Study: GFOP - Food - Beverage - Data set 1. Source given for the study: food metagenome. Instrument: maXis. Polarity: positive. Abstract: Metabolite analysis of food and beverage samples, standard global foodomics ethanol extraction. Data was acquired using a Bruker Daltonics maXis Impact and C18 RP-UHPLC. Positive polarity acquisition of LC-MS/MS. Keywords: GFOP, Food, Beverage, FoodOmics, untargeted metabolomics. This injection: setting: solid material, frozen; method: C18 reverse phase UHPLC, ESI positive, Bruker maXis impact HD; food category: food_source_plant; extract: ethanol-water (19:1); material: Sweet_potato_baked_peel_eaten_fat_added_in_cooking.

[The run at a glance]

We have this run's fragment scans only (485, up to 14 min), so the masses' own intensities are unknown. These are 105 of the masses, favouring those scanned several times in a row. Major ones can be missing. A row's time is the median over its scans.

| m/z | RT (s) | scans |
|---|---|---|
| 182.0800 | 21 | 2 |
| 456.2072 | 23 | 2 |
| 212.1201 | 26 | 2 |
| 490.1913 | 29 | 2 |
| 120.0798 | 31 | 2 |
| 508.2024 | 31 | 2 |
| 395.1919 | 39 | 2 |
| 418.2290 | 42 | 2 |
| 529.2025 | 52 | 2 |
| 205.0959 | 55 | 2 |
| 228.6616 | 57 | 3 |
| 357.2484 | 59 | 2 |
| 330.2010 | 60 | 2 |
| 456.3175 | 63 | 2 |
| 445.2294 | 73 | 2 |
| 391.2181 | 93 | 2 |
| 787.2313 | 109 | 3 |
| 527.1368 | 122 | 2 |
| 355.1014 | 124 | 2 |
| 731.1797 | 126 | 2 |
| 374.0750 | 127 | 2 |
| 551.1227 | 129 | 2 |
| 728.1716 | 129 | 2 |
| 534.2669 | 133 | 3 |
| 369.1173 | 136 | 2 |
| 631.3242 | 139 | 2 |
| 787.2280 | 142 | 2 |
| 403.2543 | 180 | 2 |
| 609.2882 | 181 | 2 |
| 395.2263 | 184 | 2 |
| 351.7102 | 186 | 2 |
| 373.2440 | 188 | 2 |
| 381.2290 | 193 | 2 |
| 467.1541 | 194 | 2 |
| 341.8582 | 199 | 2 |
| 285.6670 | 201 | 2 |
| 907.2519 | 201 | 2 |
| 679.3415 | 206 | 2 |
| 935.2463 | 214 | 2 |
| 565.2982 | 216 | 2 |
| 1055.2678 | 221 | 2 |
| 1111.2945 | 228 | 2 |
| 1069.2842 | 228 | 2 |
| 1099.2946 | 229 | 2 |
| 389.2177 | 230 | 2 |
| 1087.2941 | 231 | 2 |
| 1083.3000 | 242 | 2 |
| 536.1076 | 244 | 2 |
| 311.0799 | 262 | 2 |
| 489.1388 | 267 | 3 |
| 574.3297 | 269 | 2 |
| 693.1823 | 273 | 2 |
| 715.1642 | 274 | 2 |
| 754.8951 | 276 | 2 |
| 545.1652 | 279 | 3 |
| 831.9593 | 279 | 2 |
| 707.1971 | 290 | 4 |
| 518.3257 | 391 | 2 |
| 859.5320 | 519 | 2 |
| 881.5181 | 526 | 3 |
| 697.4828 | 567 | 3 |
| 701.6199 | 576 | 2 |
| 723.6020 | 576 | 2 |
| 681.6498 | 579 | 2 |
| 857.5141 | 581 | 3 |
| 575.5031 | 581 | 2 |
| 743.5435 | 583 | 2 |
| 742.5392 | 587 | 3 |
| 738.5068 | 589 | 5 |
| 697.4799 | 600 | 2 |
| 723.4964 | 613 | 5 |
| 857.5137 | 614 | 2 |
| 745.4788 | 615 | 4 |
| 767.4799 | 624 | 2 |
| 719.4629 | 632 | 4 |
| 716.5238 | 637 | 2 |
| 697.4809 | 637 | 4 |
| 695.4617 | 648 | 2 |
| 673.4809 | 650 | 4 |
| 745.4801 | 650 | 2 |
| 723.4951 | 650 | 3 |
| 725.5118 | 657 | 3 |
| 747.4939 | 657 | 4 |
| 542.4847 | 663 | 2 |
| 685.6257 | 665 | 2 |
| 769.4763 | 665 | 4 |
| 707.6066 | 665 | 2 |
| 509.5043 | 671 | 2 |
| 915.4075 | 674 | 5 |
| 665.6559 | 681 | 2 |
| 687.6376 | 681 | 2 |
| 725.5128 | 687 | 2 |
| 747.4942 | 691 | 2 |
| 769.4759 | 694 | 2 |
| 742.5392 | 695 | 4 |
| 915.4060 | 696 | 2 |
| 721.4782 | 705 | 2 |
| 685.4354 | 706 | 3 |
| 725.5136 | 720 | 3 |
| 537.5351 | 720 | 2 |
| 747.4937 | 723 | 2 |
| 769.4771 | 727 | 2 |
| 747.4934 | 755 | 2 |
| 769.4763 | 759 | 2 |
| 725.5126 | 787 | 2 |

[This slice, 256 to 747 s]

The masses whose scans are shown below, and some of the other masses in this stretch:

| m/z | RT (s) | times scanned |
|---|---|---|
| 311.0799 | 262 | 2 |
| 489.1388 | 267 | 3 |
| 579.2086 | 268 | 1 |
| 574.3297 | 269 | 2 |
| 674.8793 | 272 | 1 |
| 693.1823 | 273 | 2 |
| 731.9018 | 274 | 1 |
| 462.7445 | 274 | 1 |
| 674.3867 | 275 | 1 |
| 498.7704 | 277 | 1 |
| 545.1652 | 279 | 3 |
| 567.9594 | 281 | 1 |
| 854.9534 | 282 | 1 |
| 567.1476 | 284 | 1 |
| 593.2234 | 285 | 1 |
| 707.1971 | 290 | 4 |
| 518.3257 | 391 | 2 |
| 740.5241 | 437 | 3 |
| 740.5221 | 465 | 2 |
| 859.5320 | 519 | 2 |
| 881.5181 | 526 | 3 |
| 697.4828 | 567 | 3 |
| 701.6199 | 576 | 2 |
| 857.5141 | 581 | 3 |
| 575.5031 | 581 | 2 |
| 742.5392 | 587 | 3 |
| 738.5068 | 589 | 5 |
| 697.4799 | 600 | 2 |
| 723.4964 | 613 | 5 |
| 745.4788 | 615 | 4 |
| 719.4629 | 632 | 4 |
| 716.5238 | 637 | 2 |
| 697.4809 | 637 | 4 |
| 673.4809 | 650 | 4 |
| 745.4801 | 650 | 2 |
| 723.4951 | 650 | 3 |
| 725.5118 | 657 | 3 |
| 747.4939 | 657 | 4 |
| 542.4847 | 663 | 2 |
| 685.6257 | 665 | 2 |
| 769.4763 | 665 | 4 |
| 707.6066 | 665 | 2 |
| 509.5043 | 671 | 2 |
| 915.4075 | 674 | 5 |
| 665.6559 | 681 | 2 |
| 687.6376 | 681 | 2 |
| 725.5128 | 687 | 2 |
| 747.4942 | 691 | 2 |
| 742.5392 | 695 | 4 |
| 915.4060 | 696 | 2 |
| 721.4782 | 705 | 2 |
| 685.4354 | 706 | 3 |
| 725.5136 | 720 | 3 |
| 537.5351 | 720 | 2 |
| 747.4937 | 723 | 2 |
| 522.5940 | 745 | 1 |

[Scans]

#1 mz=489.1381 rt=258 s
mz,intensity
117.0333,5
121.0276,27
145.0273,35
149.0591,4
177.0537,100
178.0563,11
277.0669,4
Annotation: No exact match. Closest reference: 4-Caffeoyl-5-feruloylquinic acid, COc1cc(C=CC(=O)OC2CC(O)(C(=O)O)CC(O)C2OC(=O)C=Cc2ccc(O)c(O)c2)ccc1O ([M+H]+ 531.1497), shifted by -42.0106 (-C2H2O). 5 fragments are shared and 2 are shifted. That gives C24H24O11 ([M+H]+). Treat the relationship as a lead only.
Annotated peaks: 117.0333 = C8H5O+; 121.0276 = C7H5O2+; 145.0273 = C9H5O2+; 149.0591 = C9H9O2+; 177.0537 = C10H9O3+; 277.0669 = C14H13O6+

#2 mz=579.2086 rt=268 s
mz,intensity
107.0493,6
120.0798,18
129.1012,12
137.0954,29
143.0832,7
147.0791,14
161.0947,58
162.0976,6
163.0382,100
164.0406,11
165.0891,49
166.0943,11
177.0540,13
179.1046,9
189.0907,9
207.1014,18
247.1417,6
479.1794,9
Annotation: Small ions: 120.0798 C8H10N+, 107.0493 C7H7O+. No formula scored well. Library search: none.

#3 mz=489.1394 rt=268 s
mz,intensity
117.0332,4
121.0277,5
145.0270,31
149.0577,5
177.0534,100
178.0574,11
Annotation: The ion is C24H25O11+.
Annotated peaks: 117.0332 = C8H5O+; 121.0277 = C7H5O2+; 145.0270 = C9H5O2+; 149.0577 = C9H9O2+; 177.0534 = C10H9O3+

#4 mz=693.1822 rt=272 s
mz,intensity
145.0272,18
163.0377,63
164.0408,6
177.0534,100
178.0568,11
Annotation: [M+H]+ of C35H32O15; a weak lead is COc1cc(C=CC(=O)OC2C(OC(=O)C=Cc3ccc(O)c(O)c3)CC(O)(C(=O)O)CC2OC(=O)C=Cc2ccc(O)c(O)c2)ccc1O or something close to it. Likely class: Organooxygen compounds.
Candidates for C35H32O15 [M+H]+, with the chance of each: COc1cc(C=CC(=O)OC2C(OC(=O)C=Cc3ccc(O)c(O)c3)CC(O)(C(=O)O)CC2OC(=O)C=Cc2ccc(O)c(O)c2)ccc1O, p=0.36; COc1cc(C=CC(=O)OC2CC(O)(C(=O)O)CC(OC(=O)C=Cc3ccc(O)c(O)c3)C2OC(=O)C=Cc2ccc(O)c(O)c2)ccc1O (in silico), p=0.09; something else, p=0.55
Annotated peaks: 145.0272 = C9H5O2+; 163.0377 = C9H7O3+; 177.0534 = C10H9O3+

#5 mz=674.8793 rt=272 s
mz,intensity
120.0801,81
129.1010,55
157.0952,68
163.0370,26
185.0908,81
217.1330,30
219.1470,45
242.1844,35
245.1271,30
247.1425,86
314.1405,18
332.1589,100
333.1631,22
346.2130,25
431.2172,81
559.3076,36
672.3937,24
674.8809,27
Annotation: Small ions: 120.0801 C8H10N+. No formula scored well. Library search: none.

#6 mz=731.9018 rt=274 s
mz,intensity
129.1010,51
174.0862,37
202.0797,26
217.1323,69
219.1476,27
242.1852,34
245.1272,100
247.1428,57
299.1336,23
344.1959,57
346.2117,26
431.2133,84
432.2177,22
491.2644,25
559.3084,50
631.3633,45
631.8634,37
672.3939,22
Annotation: No formula scored well. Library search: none.

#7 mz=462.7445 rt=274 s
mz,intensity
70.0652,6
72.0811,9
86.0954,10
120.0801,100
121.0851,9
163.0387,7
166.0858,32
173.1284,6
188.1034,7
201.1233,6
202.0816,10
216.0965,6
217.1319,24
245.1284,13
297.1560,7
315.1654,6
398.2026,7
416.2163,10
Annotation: Small ions: 120.0801 C8H10N+, 86.0954 C5H12N+, 72.0811 C4H10N+, 70.0652 C4H8N+. No formula scored well. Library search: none.

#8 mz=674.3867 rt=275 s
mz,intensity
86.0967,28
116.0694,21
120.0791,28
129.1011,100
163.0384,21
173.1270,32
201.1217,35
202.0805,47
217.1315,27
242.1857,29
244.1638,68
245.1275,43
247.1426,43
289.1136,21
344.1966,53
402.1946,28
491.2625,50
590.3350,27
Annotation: Small ions: 116.0694 C5H10NO2+, 86.0967 C5H12N+. No formula scored well. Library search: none.

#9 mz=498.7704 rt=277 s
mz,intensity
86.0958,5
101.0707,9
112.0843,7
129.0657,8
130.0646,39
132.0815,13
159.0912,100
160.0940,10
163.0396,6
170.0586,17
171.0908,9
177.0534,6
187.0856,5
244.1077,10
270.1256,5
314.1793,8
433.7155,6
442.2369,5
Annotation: Small ions: 130.0646 C9H8N+, 101.0707 C4H9N2O+, 86.0958 C5H12N+. No formula scored well. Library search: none.

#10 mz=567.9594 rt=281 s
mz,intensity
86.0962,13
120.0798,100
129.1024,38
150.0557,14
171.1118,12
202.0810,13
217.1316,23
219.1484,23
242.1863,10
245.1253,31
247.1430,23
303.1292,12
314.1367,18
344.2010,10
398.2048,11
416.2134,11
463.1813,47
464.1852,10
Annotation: Small ions: 129.1024 C6H13N2O+, 120.0798 C8H10N+, 86.0962 C5H12N+. No formula scored well. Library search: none.

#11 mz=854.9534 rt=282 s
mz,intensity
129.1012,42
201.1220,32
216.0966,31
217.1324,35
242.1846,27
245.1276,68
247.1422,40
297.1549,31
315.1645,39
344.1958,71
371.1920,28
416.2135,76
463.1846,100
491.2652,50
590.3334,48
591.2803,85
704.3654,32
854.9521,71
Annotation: No formula scored well. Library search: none.

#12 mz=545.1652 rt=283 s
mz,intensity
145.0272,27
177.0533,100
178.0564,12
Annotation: C27H28O12, seen as [M+H]+. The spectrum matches 4,5-Diferuloylquinic acid, COc1cc(C=CC(=O)OC2CC(O)(C(=O)O)CC(O)C2OC(=O)C=Cc2ccc(O)c(OC)c2)ccc1O (MSI level 2).
Annotated peaks: 145.0272 = C9H5O2+; 177.0533 = C10H9O3+ feruloyl acylium

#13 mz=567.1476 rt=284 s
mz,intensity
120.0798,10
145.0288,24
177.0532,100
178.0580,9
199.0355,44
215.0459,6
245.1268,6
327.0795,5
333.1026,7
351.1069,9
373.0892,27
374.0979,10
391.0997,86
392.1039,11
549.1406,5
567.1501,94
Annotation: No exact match. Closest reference: Methyl chlorogenate, COC(=O)C1(O)CC(O)C(O)C(OC(=O)C=Cc2ccc(O)c(O)c2)C1 ([M+Na]+ 391.1000), shifted by +176.0473 (+C10H8O3). 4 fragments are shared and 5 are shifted. Likely C27H28O12, observed as [M+Na]+. The scaffold is a hypothesis.
Annotated peaks: 177.0532 = C10H9O3+; 199.0355 = C10H8NaO3+; 327.0795 = C16H16NaO6+; 567.1501 = precursor

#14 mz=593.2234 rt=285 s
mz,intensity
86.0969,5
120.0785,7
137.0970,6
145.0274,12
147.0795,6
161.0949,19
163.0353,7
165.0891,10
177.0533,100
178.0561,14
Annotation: Ion formula probably C29H37O13+.
Annotated peaks: 145.0274 = C9H5O2+; 147.0795 = C10H11O+; 161.0949 = C11H13O+; 165.0891 = C10H13O2+; 177.0533 = C10H9O3+

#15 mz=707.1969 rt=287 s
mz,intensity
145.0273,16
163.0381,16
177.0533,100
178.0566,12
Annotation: The ion is C36H35O15+. Likely class: Organooxygen compounds.
Annotated peaks: 145.0273 = C9H5O2+; 163.0381 = C9H7O3+; 177.0533 = C10H9O3+

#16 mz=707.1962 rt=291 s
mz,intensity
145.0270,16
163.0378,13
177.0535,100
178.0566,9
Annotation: The ion is C36H35O15+. Likely class: Organooxygen compounds.
Annotated peaks: 145.0270 = C9H5O2+; 163.0378 = C9H7O3+; 177.0535 = C10H9O3+

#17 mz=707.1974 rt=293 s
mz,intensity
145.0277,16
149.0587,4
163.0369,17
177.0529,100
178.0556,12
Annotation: C36H35O15+; most likely C36H34O15 as [M+H]+. No structure assigned. Likely class: Organooxygen compounds.
Candidates for C36H34O15 [M+H]+, with the chance of each: COc1cc(C=CC(=O)OC2CC(O)(C(=O)O)CC(OC(=O)C=Cc3ccc(O)c(O)c3)C2OC(=O)C=Cc2ccc(O)c(OC)c2)ccc1O (in silico), p=0.05; COc1cc(C=CC(=O)OC2CC(O)(C(=O)O)CC(OC(=O)C=Cc3ccc(O)c(OC)c3)C2OC(=O)C=Cc2ccc(O)c(O)c2)ccc1O (in silico), p=0.04; COC(=O)C1(O)CC(OC(=O)C=Cc2ccc(O)c(O)c2)C(OC(=O)C=Cc2ccc(O)c(O)c2)C(OC(=O)C=Cc2ccc(O)c(OC)c2)C1 (in silico), p=0.03; something else, p=0.88
Annotated peaks: 145.0277 = C9H5O2+; 149.0587 = C9H9O2+; 163.0369 = C9H7O3+; 177.0529 = C10H9O3+

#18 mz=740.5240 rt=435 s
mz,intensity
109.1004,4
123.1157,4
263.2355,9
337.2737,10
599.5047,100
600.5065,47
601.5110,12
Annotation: PE 36:4, C41H74NO8P, [M+H]+; phosphatidylethanolamine by its class-specific fragments.
Annotated peaks: 109.1004 = C8H13+; 123.1157 = C9H15+; 263.2355 = C18H31O+; 599.5047 = C39H67O4+

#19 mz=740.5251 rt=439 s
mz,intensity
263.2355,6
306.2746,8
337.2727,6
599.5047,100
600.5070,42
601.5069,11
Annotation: PE 36:4, C41H74NO8P, [M+H]+; phosphatidylethanolamine by its class-specific fragments.
Annotated peaks: 263.2355 = C18H31O+; 306.2746 = C20H36NO+; 337.2727 = C21H37O3+; 599.5047 = C39H67O4+

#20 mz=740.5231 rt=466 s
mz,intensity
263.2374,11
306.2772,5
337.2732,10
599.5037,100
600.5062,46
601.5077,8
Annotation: Fragments are those of a phosphatidylethanolamine. Mass fits PE 36:4, C41H74NO8P, as [M+H]+.
Annotated peaks: 263.2374 = C18H31O+; 306.2772 = C20H36NO+; 337.2732 = C21H37O3+; 599.5037 = C39H67O4+

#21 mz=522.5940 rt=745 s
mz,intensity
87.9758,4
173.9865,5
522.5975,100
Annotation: The ion is C36H76N+. This scan alone may not settle the call.

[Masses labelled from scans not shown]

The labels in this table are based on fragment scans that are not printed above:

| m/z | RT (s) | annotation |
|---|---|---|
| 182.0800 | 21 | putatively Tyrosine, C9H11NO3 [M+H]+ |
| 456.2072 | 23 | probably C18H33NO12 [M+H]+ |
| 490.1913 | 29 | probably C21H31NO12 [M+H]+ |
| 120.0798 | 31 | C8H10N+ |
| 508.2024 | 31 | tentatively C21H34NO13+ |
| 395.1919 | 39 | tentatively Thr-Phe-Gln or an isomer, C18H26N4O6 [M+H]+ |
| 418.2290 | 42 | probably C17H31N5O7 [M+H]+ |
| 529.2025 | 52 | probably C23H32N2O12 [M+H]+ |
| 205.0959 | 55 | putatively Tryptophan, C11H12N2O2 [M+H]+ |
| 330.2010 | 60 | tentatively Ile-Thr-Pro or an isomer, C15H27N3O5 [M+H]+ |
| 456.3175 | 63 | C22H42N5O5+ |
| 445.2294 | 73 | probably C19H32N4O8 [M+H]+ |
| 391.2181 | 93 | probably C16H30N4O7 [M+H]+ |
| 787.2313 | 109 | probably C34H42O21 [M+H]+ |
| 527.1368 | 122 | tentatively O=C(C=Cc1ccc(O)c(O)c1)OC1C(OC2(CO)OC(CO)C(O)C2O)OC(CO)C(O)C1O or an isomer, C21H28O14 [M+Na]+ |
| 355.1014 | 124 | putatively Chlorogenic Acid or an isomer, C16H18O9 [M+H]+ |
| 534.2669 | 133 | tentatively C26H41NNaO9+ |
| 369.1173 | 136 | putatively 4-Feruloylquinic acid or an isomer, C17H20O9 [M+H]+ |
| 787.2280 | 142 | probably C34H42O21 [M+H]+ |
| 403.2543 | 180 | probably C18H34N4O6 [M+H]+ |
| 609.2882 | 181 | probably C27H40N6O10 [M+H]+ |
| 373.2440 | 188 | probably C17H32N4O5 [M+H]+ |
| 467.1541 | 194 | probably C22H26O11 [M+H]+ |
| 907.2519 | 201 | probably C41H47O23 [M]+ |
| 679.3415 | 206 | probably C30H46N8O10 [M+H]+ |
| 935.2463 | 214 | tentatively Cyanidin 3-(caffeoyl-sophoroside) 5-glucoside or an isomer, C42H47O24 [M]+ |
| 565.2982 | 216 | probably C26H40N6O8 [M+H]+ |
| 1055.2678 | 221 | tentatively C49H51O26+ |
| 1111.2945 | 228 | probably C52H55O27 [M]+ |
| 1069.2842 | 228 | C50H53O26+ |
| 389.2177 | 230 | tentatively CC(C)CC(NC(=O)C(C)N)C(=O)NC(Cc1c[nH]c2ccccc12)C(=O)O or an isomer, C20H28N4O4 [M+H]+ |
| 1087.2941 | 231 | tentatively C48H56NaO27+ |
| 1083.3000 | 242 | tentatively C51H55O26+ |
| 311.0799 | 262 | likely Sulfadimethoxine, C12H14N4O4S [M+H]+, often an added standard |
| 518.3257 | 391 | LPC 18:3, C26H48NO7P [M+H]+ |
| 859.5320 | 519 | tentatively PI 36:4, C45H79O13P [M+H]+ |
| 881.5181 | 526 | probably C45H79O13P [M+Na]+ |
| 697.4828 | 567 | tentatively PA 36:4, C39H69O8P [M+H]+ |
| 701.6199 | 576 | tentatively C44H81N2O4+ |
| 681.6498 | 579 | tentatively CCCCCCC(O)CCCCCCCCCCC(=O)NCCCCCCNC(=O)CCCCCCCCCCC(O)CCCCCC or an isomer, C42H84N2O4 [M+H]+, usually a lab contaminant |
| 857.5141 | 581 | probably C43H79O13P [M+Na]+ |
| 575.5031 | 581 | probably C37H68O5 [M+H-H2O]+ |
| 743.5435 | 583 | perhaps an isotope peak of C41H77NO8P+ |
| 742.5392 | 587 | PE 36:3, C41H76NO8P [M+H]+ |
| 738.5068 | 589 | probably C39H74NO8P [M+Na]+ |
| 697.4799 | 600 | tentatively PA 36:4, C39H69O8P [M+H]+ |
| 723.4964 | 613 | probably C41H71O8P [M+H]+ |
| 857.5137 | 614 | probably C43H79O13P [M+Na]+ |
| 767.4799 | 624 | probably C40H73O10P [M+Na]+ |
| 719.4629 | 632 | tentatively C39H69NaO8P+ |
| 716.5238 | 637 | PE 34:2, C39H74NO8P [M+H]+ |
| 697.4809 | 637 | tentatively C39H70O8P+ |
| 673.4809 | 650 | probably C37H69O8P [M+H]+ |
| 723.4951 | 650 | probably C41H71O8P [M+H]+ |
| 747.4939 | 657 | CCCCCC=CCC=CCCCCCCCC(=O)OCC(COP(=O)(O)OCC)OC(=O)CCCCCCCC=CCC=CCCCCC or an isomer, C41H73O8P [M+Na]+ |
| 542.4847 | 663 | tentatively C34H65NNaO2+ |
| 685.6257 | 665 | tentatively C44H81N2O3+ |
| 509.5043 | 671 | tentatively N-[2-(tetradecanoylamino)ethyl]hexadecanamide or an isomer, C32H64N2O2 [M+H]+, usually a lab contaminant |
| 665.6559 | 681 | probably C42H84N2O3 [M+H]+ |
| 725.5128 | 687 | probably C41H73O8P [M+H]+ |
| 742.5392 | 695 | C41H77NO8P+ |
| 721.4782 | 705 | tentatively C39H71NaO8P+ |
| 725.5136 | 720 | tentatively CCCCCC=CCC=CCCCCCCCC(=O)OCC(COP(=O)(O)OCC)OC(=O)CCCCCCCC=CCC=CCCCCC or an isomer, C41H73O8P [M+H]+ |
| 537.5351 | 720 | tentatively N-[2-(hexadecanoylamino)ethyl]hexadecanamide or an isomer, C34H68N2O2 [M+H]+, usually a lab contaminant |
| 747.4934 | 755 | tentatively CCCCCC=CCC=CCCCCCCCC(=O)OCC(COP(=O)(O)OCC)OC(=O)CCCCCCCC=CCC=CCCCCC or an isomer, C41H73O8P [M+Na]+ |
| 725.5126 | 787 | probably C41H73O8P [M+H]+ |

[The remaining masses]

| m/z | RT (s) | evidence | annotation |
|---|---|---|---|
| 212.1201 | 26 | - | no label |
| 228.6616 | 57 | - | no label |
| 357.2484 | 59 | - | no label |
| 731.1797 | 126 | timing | probably [2M+Na]+ of the molecule that gives 355.1014 (putatively Chlorogenic Acid or an isomer) |
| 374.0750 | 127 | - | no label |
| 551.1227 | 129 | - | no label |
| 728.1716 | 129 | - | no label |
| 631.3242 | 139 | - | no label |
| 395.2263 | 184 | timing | probably [M+Na]+ of the molecule that gives 373.2440 (C17H32N4O5) |
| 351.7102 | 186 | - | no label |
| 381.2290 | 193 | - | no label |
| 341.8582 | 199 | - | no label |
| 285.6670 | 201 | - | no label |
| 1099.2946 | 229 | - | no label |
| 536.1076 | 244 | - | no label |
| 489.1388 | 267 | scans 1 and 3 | probably C24H24O11 [M+H]+ |
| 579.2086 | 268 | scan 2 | no label |
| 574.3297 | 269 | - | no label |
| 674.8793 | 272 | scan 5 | no label |
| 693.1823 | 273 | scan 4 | tentatively COc1cc(C=CC(=O)OC2C(OC(=O)C=Cc3ccc(O)c(O)c3)CC(O)(C(=O)O)CC2OC(=O)C=Cc2ccc(O)c(O)c2)ccc1O or an isomer, C35H32O15 [M+H]+ |
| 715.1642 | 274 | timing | probably [M+Na]+ of the molecule that gives 693.1823 (C35H32O15) |
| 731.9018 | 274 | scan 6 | no label |
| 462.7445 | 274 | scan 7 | no label |
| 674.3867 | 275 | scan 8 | no label |
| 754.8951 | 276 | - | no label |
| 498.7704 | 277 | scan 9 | no label |
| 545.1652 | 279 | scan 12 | putatively 4,5-Diferuloylquinic acid, C27H28O12 [M+H]+ |
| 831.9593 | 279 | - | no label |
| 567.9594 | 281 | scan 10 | no label |
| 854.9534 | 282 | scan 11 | no label |
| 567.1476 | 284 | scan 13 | probably C27H28O12 [M+Na]+ |
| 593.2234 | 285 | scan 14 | tentatively C29H37O13+ |
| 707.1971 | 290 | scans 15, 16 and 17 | probably C36H34O15 [M+H]+ |
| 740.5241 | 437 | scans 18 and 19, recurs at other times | PE 36:4, C41H74NO8P [M+H]+ (perhaps background, or a peak's tail) |
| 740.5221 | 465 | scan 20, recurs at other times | PE 36:4, C41H74NO8P [M+H]+ (perhaps background, or a peak's tail) |
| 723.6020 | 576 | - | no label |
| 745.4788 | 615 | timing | probably [M+Na]+ of the molecule that gives 723.4964 (C41H71O8P) |
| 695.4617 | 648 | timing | probably [M+Na]+ of the molecule that gives 673.4809 (C37H69O8P) |
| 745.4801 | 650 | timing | probably [M+Na]+ of the molecule that gives 723.4951 (C41H71O8P) |
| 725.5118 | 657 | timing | probably [M+H]+ of the molecule that gives 747.4939 (C41H73O8P) |
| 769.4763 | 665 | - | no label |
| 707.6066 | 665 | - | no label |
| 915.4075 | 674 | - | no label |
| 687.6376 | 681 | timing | probably [M+Na]+ of the molecule that gives 665.6559 (C42H84N2O3) |
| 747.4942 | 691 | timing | probably [M+Na]+ of the molecule that gives 725.5128 (C41H73O8P) |
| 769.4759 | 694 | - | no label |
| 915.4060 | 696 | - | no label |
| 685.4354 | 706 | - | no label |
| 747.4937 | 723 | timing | probably [M+Na]+ of the molecule that gives 725.5136 (C41H73O8P) |
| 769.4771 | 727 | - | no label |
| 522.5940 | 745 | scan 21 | probably C36H76N+ |
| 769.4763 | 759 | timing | probably [M+2Na-H]+ of the molecule that gives 747.4934 (C41H73O8P) |

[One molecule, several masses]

- At 124 s, 2 masses probably come from one molecule, putatively Chlorogenic Acid or an isomer (C16H18O9): 355.1014 [M+H]+ and 731.1797 [2M+Na]+.
- At 188 s, 2 masses probably come from one molecule, C17H32N4O5: 373.2440 [M+H]+ and 395.2263 [M+Na]+.
- At 273 s, 2 masses probably come from one molecule, tentatively COc1cc(C=CC(=O)OC2C(OC(=O)C=Cc3ccc(O)c(O)c3)CC(O)(C(=O)O)CC2OC(=O)C=Cc2ccc(O)c(O)c2)ccc1O or an isomer (C35H32O15): 693.1823 [M+H]+ and 715.1642 [M+Na]+.
- At 613 s, 2 masses probably come from one molecule, C41H71O8P: 723.4964 [M+H]+ and 745.4788 [M+Na]+.
- At 650 s, 2 masses probably come from one molecule, C37H69O8P: 673.4809 [M+H]+ and 695.4617 [M+Na]+.
- At 650 s, 2 masses probably come from one molecule, C41H71O8P: 723.4951 [M+H]+ and 745.4801 [M+Na]+.
- At 657 s, 2 masses probably come from one molecule, CCCCCC=CCC=CCCCCCCCC(=O)OCC(COP(=O)(O)OCC)OC(=O)CCCCCCCC=CCC=CCCCCC or an isomer (C41H73O8P): 747.4939 [M+Na]+ and 725.5118 [M+H]+.
- At 681 s, 2 masses probably come from one molecule, C42H84N2O3: 665.6559 [M+H]+ and 687.6376 [M+Na]+.
- At 687 s, 2 masses probably come from one molecule, C41H73O8P: 725.5128 [M+H]+ and 747.4942 [M+Na]+.
- At 720 s, 2 masses probably come from one molecule, tentatively CCCCCC=CCC=CCCCCCCCC(=O)OCC(COP(=O)(O)OCC)OC(=O)CCCCCCCC=CCC=CCCCCC or an isomer (C41H73O8P): 725.5136 [M+H]+ and 747.4937 [M+Na]+.
- At 755 s, 2 masses probably come from one molecule, tentatively CCCCCC=CCC=CCCCCCCCC(=O)OCC(COP(=O)(O)OCC)OC(=O)CCCCCCCC=CCC=CCCCCC or an isomer (C41H73O8P): 747.4934 [M+Na]+ and 769.4763 [M+2Na-H]+.